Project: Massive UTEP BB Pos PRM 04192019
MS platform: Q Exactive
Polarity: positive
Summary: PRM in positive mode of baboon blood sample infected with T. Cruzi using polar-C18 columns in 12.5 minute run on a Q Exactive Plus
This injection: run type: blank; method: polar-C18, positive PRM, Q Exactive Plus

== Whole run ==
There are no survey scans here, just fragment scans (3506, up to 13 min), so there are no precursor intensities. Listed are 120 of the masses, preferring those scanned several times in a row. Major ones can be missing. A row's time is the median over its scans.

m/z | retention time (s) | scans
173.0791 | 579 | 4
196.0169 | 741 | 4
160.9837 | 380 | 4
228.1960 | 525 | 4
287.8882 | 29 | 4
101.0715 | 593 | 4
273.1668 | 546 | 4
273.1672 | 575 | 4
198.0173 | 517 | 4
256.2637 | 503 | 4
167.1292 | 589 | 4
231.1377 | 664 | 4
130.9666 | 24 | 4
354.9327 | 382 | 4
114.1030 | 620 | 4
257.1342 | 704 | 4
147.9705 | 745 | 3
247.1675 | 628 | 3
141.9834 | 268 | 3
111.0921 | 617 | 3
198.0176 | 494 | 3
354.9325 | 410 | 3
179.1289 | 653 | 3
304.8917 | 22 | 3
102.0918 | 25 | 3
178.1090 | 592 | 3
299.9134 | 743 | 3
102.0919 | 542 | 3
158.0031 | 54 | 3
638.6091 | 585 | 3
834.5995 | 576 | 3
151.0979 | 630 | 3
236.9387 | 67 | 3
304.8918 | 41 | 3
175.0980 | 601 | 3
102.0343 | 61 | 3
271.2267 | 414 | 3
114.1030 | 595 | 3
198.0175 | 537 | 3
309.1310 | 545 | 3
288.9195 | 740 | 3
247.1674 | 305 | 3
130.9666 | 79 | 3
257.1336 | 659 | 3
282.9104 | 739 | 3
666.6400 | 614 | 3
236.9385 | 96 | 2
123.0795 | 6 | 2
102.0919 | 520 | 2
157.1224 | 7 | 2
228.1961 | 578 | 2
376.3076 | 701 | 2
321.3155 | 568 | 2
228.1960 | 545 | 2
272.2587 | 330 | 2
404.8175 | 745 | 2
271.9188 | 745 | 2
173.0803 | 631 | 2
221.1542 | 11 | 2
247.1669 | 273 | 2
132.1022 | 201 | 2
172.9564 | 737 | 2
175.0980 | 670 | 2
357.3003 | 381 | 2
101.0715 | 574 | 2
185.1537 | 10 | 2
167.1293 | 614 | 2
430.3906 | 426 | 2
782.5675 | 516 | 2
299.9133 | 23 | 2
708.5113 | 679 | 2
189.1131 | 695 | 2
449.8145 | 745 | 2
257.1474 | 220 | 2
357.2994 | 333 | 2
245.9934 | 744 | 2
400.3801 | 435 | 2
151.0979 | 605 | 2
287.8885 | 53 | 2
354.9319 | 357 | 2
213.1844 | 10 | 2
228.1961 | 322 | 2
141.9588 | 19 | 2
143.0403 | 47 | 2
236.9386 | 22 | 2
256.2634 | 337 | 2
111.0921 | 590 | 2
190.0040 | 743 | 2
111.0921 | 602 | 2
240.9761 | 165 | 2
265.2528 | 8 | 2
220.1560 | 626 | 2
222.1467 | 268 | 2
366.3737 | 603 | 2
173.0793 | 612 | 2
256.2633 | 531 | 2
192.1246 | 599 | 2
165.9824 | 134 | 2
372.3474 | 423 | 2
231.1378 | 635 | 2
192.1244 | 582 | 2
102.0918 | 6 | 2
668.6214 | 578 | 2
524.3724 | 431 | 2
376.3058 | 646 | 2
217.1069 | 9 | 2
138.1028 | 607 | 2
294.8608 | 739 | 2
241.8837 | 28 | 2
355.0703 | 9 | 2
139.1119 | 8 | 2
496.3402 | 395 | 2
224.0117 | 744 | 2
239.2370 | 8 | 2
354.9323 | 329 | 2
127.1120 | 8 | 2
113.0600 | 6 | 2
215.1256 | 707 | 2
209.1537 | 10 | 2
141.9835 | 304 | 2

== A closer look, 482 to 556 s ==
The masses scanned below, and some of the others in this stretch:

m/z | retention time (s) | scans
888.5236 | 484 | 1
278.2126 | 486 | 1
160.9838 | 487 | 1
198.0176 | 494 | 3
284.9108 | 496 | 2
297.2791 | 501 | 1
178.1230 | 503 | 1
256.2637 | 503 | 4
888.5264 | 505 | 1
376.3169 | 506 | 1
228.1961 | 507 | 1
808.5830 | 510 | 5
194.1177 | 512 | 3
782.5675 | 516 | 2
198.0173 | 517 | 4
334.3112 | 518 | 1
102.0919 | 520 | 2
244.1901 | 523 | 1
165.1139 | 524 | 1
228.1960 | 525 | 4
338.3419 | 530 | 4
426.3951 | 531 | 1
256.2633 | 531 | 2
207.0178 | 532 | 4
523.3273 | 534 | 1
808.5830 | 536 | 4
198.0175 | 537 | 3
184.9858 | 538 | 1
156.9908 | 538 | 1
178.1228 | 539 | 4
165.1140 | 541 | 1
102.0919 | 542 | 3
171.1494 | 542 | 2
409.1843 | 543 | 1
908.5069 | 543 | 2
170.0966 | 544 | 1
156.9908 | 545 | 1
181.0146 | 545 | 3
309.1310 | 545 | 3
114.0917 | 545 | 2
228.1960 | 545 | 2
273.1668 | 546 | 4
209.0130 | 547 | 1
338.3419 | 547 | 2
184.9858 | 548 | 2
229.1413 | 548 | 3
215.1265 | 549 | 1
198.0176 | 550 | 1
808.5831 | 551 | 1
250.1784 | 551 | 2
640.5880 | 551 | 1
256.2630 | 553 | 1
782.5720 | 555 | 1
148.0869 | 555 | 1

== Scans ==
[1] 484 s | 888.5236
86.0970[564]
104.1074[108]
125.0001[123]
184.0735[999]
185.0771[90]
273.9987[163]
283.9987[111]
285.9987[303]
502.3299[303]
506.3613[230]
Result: Fragments with one fitting formula: 104.1074 C5H14NO+, 86.0970 C5H12N+.

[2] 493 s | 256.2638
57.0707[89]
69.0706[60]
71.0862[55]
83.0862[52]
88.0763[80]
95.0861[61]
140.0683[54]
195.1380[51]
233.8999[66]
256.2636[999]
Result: Tentatively Palmitamide, CCCCCCCCCCCCCCCC(N)=O or a related isomer (C16H33NO, [M+H]+). Likely class: Fatty Acyls.
Peak formulas, by exact mass:
57.0707 C4H9+
69.0706 C5H9+
71.0862 C5H11+
83.0862 C6H11+
88.0763 C4H10NO+
95.0861 C7H11+
256.2636 C16H34NO+ (precursor)

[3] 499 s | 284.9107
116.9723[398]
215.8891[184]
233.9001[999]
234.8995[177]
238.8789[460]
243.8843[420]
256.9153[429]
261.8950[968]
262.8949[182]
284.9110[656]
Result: Likely inorganic or metal-containing ion.

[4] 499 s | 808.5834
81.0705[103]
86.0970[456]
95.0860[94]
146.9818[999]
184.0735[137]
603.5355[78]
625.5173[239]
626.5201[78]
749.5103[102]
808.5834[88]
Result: C44H84NNaO8P+; most likely C44H84NO8P as [M+Na]+. No structure assigned. Likely class: Glycerophospholipids.
Peak formulas, by exact mass:
81.0705 C6H9+
86.0970 C5H12N+
95.0860 C7H11+
146.9818 C2H5NaO4P+
749.5103 C41H75NaO8P+
808.5834 C44H84NNaO8P+ (precursor)

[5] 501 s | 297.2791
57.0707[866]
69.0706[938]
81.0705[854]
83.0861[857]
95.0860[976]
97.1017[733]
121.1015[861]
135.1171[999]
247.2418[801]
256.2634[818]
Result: Tentatively the lipid FA 18:1 methyl ester (C19H36O2, [M+H]+).
Peak formulas, by exact mass:
57.0707 C4H9+
69.0706 C5H9+
81.0705 C6H9+
83.0861 C6H11+
95.0860 C7H11+
97.1017 C7H13+
121.1015 C9H13+
135.1171 C10H15+

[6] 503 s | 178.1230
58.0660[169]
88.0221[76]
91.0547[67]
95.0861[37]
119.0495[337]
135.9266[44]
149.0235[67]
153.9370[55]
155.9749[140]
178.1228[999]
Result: Ion formula C11H16NO+; adduct and structure open.
Peak formulas, by exact mass:
58.0660 C3H8N+
91.0547 C7H7+
95.0861 C7H11+
119.0495 C8H7O+
178.1228 C11H16NO+ (precursor)
Possible structures for C11H16NO [M]+ (probability):
trimethyl(phenacyl)azanium, C[N+](C)(C)CC(=O)c1ccccc1, p=0.23
(3-formylphenyl)methyl-trimethylazanium, C[N+](C)(C)Cc1cccc(C=O)c1, p=0.18
(2-formylphenyl)methyl-trimethylazanium, C[N+](C)(C)Cc1ccccc1C=O, p=0.17
(4-formylphenyl)methyl-trimethylazanium, C[N+](C)(C)Cc1ccc(C=O)cc1, p=0.04
something else, p=0.38

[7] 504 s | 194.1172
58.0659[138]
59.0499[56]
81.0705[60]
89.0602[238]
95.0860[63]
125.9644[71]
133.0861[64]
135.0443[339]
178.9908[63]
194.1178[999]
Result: Ion formula C11H16NO2+; adduct and structure open.
Peak formulas, by exact mass:
58.0659 C3H8N+
59.0499 C3H7O+
81.0705 C6H9+
95.0860 C7H11+
135.0443 C8H7O2+
194.1178 C11H16NO2+ (precursor)

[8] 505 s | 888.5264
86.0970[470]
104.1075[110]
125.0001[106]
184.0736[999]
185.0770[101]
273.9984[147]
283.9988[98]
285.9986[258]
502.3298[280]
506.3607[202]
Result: Fragments with one fitting formula: 104.1075 C5H14NO+, 86.0970 C5H12N+.

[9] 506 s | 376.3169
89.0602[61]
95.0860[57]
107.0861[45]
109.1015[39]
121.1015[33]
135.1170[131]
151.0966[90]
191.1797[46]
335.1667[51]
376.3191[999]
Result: Tentative formulas, best first: C19H42N3O4+, score 0.40. Fragments with one fitting formula: 135.1170 C10H15+, 121.1015 C9H13+, 109.1015 C8H13+, 107.0861 C8H11+, 95.0860 C7H11+, 89.0602 C4H9O2+. Possible markers: 89.0602 (polyethylene glycol unit).

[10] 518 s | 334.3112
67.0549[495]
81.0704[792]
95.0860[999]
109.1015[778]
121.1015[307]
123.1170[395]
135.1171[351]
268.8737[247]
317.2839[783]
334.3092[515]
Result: Tentative formulas, best first: C22H40NO+, score 0.89. The first would be C22H39NO as [M+H]+. Assuming C22H40NO+: assigned product ions: 317.2839 C22H37O+, 135.1171 C10H15+, 123.1170 C9H15+, 121.1015 C9H13+, 109.1015 C8H13+, 95.0860 C7H11+, 81.0704 C6H9+, 67.0549 C5H7+.

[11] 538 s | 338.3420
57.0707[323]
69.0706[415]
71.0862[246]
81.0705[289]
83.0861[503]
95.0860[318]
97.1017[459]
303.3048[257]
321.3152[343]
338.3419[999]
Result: C22H44NO+; most likely C22H43NO as [M+H]+. No structure assigned. Likely class: Fatty Acyls.
Peak formulas, by exact mass:
57.0707 C4H9+
69.0706 C5H9+
71.0862 C5H11+
81.0705 C6H9+
83.0861 C6H11+
95.0860 C7H11+
97.1017 C7H13+
303.3048 C22H39+
321.3152 C22H41O+
338.3419 C22H44NO+ (precursor)

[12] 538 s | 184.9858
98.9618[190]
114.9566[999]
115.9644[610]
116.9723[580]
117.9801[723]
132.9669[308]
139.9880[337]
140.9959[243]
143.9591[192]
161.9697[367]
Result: Likely inorganic or metal-containing ion.

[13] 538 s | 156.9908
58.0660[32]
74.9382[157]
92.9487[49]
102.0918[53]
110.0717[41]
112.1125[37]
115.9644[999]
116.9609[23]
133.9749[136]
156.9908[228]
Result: Likely inorganic or metal-containing ion.

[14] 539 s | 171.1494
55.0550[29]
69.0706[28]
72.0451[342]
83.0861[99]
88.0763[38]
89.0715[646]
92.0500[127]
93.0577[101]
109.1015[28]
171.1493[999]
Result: Tentatively 3-Cyclohexyl-1,1-dimethylurea, CN(C)C(=O)NC1CCCCC1 (C9H18N2O, [M+H]+).
Peak formulas, by exact mass:
55.0550 C4H7+
69.0706 C5H9+
72.0451 C3H6NO+
83.0861 C6H11+
88.0763 C4H10NO+
89.0715 C3H9N2O+
92.0500 C6H6N+
93.0577 C6H7N+•
109.1015 C8H13+
171.1493 C9H19N2O+ (precursor)
Possible structures for C9H18N2O [M+H]+ (probability):
3-Cyclohexyl-1,1-dimethylurea, CN(C)C(=O)NC1CCCCC1, p=0.53
something else, p=0.47

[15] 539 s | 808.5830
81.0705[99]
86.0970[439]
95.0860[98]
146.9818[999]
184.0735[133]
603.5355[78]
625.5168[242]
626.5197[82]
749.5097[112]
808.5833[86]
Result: C44H84NNaO8P+; most likely C44H84NO8P as [M+Na]+. No structure assigned. Likely class: Glycerophospholipids.
Peak formulas, by exact mass:
81.0705 C6H9+
86.0970 C5H12N+
95.0860 C7H11+
146.9818 C2H5NaO4P+
749.5097 C41H75NaO8P+
808.5833 C44H84NNaO8P+ (precursor)

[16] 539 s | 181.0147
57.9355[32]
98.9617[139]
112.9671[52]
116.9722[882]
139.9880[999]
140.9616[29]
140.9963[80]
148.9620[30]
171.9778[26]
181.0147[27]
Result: Likely inorganic or metal-containing ion.

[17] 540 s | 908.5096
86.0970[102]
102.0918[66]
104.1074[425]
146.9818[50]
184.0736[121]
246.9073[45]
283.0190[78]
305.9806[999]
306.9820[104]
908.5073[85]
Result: Fragments with one fitting formula: 104.1074 C5H14NO+, 102.0918 C5H12NO+, 86.0970 C5H12N+. Possible markers: 104.1074 (choline).

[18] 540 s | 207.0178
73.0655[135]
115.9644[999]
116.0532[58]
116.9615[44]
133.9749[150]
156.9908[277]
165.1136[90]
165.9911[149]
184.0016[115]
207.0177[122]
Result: Likely inorganic or metal-containing ion. A better scan would help confirm this.

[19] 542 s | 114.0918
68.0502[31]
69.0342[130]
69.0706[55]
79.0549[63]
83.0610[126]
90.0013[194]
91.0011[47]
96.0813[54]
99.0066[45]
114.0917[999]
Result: Ion formula probably C6H12NO+.

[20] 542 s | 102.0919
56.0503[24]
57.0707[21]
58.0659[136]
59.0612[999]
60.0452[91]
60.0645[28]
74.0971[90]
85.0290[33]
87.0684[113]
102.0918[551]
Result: Ion formula C5H12NO+; adduct and structure open.

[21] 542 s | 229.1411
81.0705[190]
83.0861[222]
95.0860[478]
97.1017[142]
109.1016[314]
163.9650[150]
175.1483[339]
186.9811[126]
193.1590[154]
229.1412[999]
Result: No annotation.

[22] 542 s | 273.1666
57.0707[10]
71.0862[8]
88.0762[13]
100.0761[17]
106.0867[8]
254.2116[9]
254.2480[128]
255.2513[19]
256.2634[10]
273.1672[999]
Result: Fragments with one fitting formula: 106.0867 C4H12NO2+, 71.0862 C5H11+, 57.0707 C4H9+.

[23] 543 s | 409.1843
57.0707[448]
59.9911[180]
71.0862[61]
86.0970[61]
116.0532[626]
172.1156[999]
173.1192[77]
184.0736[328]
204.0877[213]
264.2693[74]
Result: Fragments with one fitting formula: 86.0970 C5H12N+, 71.0862 C5H11+, 57.0707 C4H9+.

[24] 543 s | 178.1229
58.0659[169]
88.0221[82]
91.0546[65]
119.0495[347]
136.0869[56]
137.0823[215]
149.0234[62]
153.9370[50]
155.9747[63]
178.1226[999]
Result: C11H16NO+; most likely C11H16NO as [M]+. No structure assigned.

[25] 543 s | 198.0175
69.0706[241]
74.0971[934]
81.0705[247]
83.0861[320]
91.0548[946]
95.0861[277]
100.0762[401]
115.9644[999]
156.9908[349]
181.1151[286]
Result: No confident match or formula.

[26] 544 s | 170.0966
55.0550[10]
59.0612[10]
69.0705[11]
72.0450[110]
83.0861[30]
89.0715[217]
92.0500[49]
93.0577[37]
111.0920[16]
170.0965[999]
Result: Ion formula C12H12N+; adduct and structure open.

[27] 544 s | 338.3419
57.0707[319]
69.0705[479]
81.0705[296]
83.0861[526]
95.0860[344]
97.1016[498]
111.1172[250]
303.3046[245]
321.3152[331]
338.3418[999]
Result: C22H44NO+; most likely C22H43NO as [M+H]+. No structure assigned. Likely class: Fatty Acyls.
Peak formulas, by exact mass:
57.0707 C4H9+
69.0705 C5H9+
81.0705 C6H9+
83.0861 C6H11+
95.0860 C7H11+
97.1016 C7H13+
111.1172 C8H15+
303.3046 C22H39+
321.3152 C22H41O+
338.3418 C22H44NO+ (precursor)

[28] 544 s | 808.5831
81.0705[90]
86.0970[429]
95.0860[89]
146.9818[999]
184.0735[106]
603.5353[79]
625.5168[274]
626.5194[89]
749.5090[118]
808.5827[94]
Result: C44H84NNaO8P+; most likely C44H84NO8P as [M+Na]+. No structure assigned. Likely class: Glycerophospholipids.
Peak formulas, by exact mass:
81.0705 C6H9+
86.0970 C5H12N+
95.0860 C7H11+
146.9818 C2H5NaO4P+
749.5090 C41H75NaO8P+
808.5827 C44H84NNaO8P+ (precursor)

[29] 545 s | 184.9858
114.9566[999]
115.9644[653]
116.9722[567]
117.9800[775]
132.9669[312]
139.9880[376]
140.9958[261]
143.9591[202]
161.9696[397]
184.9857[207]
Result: Likely inorganic or metal-containing ion.

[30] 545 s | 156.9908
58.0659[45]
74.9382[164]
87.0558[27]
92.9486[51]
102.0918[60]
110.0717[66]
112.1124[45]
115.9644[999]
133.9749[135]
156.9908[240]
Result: Likely inorganic or metal-containing ion.

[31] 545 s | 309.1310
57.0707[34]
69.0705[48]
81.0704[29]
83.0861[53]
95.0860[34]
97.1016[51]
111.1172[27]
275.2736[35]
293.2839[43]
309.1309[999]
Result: Ion formula probably C11H21N2O8+. The call may need more than this one scan.
Peak formulas, by exact mass:
57.0707 C4H9+
69.0705 C5H9+
81.0704 C6H9+
83.0861 C6H11+
95.0860 C7H11+
97.1016 C7H13+
111.1172 C8H15+
309.1309 C11H21N2O8+ (precursor)
Possible structures for C11H20N2O8 [M+H]+ (probability):
NC(=O)CCC(NCC(=O)C(O)C(O)C(O)CO)C(=O)O, p=0.26
something else, p=0.74

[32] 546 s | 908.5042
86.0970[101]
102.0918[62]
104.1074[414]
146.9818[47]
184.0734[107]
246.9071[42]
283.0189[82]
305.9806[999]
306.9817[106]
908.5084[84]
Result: Fragments with one fitting formula: 104.1074 C5H14NO+, 102.0918 C5H12NO+, 86.0970 C5H12N+. Possible markers: 104.1074 (choline).

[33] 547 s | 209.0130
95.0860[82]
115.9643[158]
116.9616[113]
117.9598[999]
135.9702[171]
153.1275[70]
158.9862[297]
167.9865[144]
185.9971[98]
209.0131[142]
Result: No confident match or formula.

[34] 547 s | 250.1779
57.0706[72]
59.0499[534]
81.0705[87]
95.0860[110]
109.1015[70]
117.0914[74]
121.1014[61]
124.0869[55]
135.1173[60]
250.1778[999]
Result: Tentatively 13-aminotridec-8-enoic acid, NCCCCC=CCCCCCCC(=O)O or a related isomer (C13H25NO2, [M+Na]+). Likely class: Fatty Acyls. This ion alone may not settle the call.
Peak formulas, by exact mass:
57.0706 C4H9+
59.0499 C3H7O+
81.0705 C6H9+
95.0860 C7H11+
109.1015 C8H13+
117.0914 C6H13O2+
121.1014 C9H13+
135.1173 C10H15+
250.1778 C13H25NNaO2+ (precursor)

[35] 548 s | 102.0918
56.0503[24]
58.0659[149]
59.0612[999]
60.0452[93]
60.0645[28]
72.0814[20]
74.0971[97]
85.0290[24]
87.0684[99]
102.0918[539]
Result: Ion formula probably C5H12NO+.

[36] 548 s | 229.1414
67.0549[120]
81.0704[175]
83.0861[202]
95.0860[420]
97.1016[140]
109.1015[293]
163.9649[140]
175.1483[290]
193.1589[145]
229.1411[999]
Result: Unknown.

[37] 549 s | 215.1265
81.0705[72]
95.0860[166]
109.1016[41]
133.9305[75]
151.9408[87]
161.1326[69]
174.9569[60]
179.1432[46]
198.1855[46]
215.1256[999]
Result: Fragments with one fitting formula: 161.1326 C12H17+, 109.1016 C8H13+, 95.0860 C7H11+, 81.0705 C6H9+.

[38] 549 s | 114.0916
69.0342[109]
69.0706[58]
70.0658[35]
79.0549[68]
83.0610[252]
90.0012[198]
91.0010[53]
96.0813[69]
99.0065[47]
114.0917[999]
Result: Ion formula probably C6H12NO+.

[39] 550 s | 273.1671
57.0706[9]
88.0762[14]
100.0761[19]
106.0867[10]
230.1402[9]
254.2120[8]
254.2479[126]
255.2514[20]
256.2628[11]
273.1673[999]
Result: Fragments with one fitting formula: 106.0867 C4H12NO2+, 100.0761 C5H10NO+, 57.0706 C4H9+.

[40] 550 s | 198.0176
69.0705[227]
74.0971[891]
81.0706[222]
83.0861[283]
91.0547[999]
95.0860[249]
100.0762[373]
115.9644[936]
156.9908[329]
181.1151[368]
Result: Unknown.

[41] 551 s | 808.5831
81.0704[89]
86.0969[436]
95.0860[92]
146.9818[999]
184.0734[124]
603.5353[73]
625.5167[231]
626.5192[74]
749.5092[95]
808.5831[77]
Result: C44H84NNaO8P+; most likely C44H84NO8P as [M+Na]+. No structure assigned. Likely class: Glycerophospholipids.
Peak formulas, by exact mass:
81.0704 C6H9+
86.0969 C5H12N+
95.0860 C7H11+
146.9818 C2H5NaO4P+
749.5092 C41H75NaO8P+
808.5831 C44H84NNaO8P+ (precursor)

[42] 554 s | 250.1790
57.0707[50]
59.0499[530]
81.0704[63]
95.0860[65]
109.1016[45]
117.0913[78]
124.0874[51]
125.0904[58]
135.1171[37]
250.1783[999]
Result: Ion formula probably C13H25NNaO2+. This ion alone may not settle the call.
Peak formulas, by exact mass:
57.0707 C4H9+
59.0499 C3H7O+
81.0704 C6H9+
95.0860 C7H11+
109.1016 C8H13+
117.0913 C6H13O2+
135.1171 C10H15+
250.1783 C13H25NNaO2+ (precursor)

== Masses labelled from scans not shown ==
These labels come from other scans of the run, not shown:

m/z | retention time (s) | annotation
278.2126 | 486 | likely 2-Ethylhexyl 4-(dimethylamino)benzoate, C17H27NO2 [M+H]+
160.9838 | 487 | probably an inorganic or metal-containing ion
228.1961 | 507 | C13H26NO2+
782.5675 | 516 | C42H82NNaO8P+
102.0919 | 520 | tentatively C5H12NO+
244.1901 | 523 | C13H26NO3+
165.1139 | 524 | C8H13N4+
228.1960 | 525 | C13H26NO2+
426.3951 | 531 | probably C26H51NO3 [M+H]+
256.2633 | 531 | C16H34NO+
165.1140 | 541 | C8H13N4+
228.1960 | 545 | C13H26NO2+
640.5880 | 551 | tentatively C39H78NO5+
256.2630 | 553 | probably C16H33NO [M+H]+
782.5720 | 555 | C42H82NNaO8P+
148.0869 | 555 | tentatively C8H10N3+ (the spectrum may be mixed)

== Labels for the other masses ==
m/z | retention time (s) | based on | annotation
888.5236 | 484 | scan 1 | unknown
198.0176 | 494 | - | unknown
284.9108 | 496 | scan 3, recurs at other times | probably an inorganic or metal-containing ion (perhaps background, or a peak's tail)
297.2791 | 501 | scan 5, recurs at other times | tentatively FA 18:1 methyl ester, C19H36O2 [M+H]+ (perhaps background, or a peak's tail)
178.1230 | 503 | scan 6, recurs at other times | C11H16NO+ (perhaps background, or a peak's tail)
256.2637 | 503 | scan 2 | tentatively Palmitamide or an isomer, C16H33NO [M+H]+, usually a lab contaminant
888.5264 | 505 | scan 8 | unknown
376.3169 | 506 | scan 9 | unknown
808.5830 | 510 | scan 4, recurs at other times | probably C44H84NO8P [M+Na]+ (perhaps background, or a peak's tail)
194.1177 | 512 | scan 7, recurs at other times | C11H16NO2+ (perhaps background, or a peak's tail)
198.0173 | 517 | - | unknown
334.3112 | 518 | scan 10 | unknown
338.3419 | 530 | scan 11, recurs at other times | probably C22H43NO [M+H]+ (perhaps background, or a peak's tail)
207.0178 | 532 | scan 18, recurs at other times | probably an inorganic or metal-containing ion (perhaps background, or a peak's tail)
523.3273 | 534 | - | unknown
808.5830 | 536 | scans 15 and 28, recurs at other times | probably C44H84NO8P [M+Na]+ (perhaps background, or a peak's tail)
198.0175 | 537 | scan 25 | unknown
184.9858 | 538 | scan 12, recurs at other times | probably an inorganic or metal-containing ion (perhaps background, or a peak's tail)
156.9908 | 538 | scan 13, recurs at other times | probably an inorganic or metal-containing ion (perhaps background, or a peak's tail)
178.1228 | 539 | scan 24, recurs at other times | probably C11H16NO [M]+ (perhaps background, or a peak's tail)
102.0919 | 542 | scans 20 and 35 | probably C5H12NO+
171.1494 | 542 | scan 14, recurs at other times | tentatively 3-Cyclohexyl-1,1-dimethylurea, C9H18N2O [M+H]+ (perhaps background, or a peak's tail)
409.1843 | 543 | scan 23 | unknown
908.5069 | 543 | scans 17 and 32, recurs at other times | unknown (perhaps background, or a peak's tail)
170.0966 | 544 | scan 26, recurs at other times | probably C12H12N+ (perhaps background, or a peak's tail)
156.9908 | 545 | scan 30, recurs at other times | probably an inorganic or metal-containing ion (perhaps background, or a peak's tail)
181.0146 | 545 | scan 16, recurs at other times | probably an inorganic or metal-containing ion (perhaps background, or a peak's tail)
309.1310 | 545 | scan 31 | tentatively C11H21N2O8+
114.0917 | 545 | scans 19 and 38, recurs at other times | tentatively C6H12NO+ (perhaps background, or a peak's tail)
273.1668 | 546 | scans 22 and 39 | unknown
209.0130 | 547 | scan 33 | unknown
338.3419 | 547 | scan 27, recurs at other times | probably C22H43NO [M+H]+ (perhaps background, or a peak's tail)
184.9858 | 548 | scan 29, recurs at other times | probably an inorganic or metal-containing ion (perhaps background, or a peak's tail)
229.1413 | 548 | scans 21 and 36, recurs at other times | unknown (perhaps background, or a peak's tail)
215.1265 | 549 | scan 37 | unknown
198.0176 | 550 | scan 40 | unknown
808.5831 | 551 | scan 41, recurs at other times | probably C44H84NO8P [M+Na]+ (perhaps background, or a peak's tail)
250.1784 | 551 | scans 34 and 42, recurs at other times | tentatively 13-aminotridec-8-enoic acid or an isomer, C13H25NO2 [M+Na]+ (perhaps background, or a peak's tail)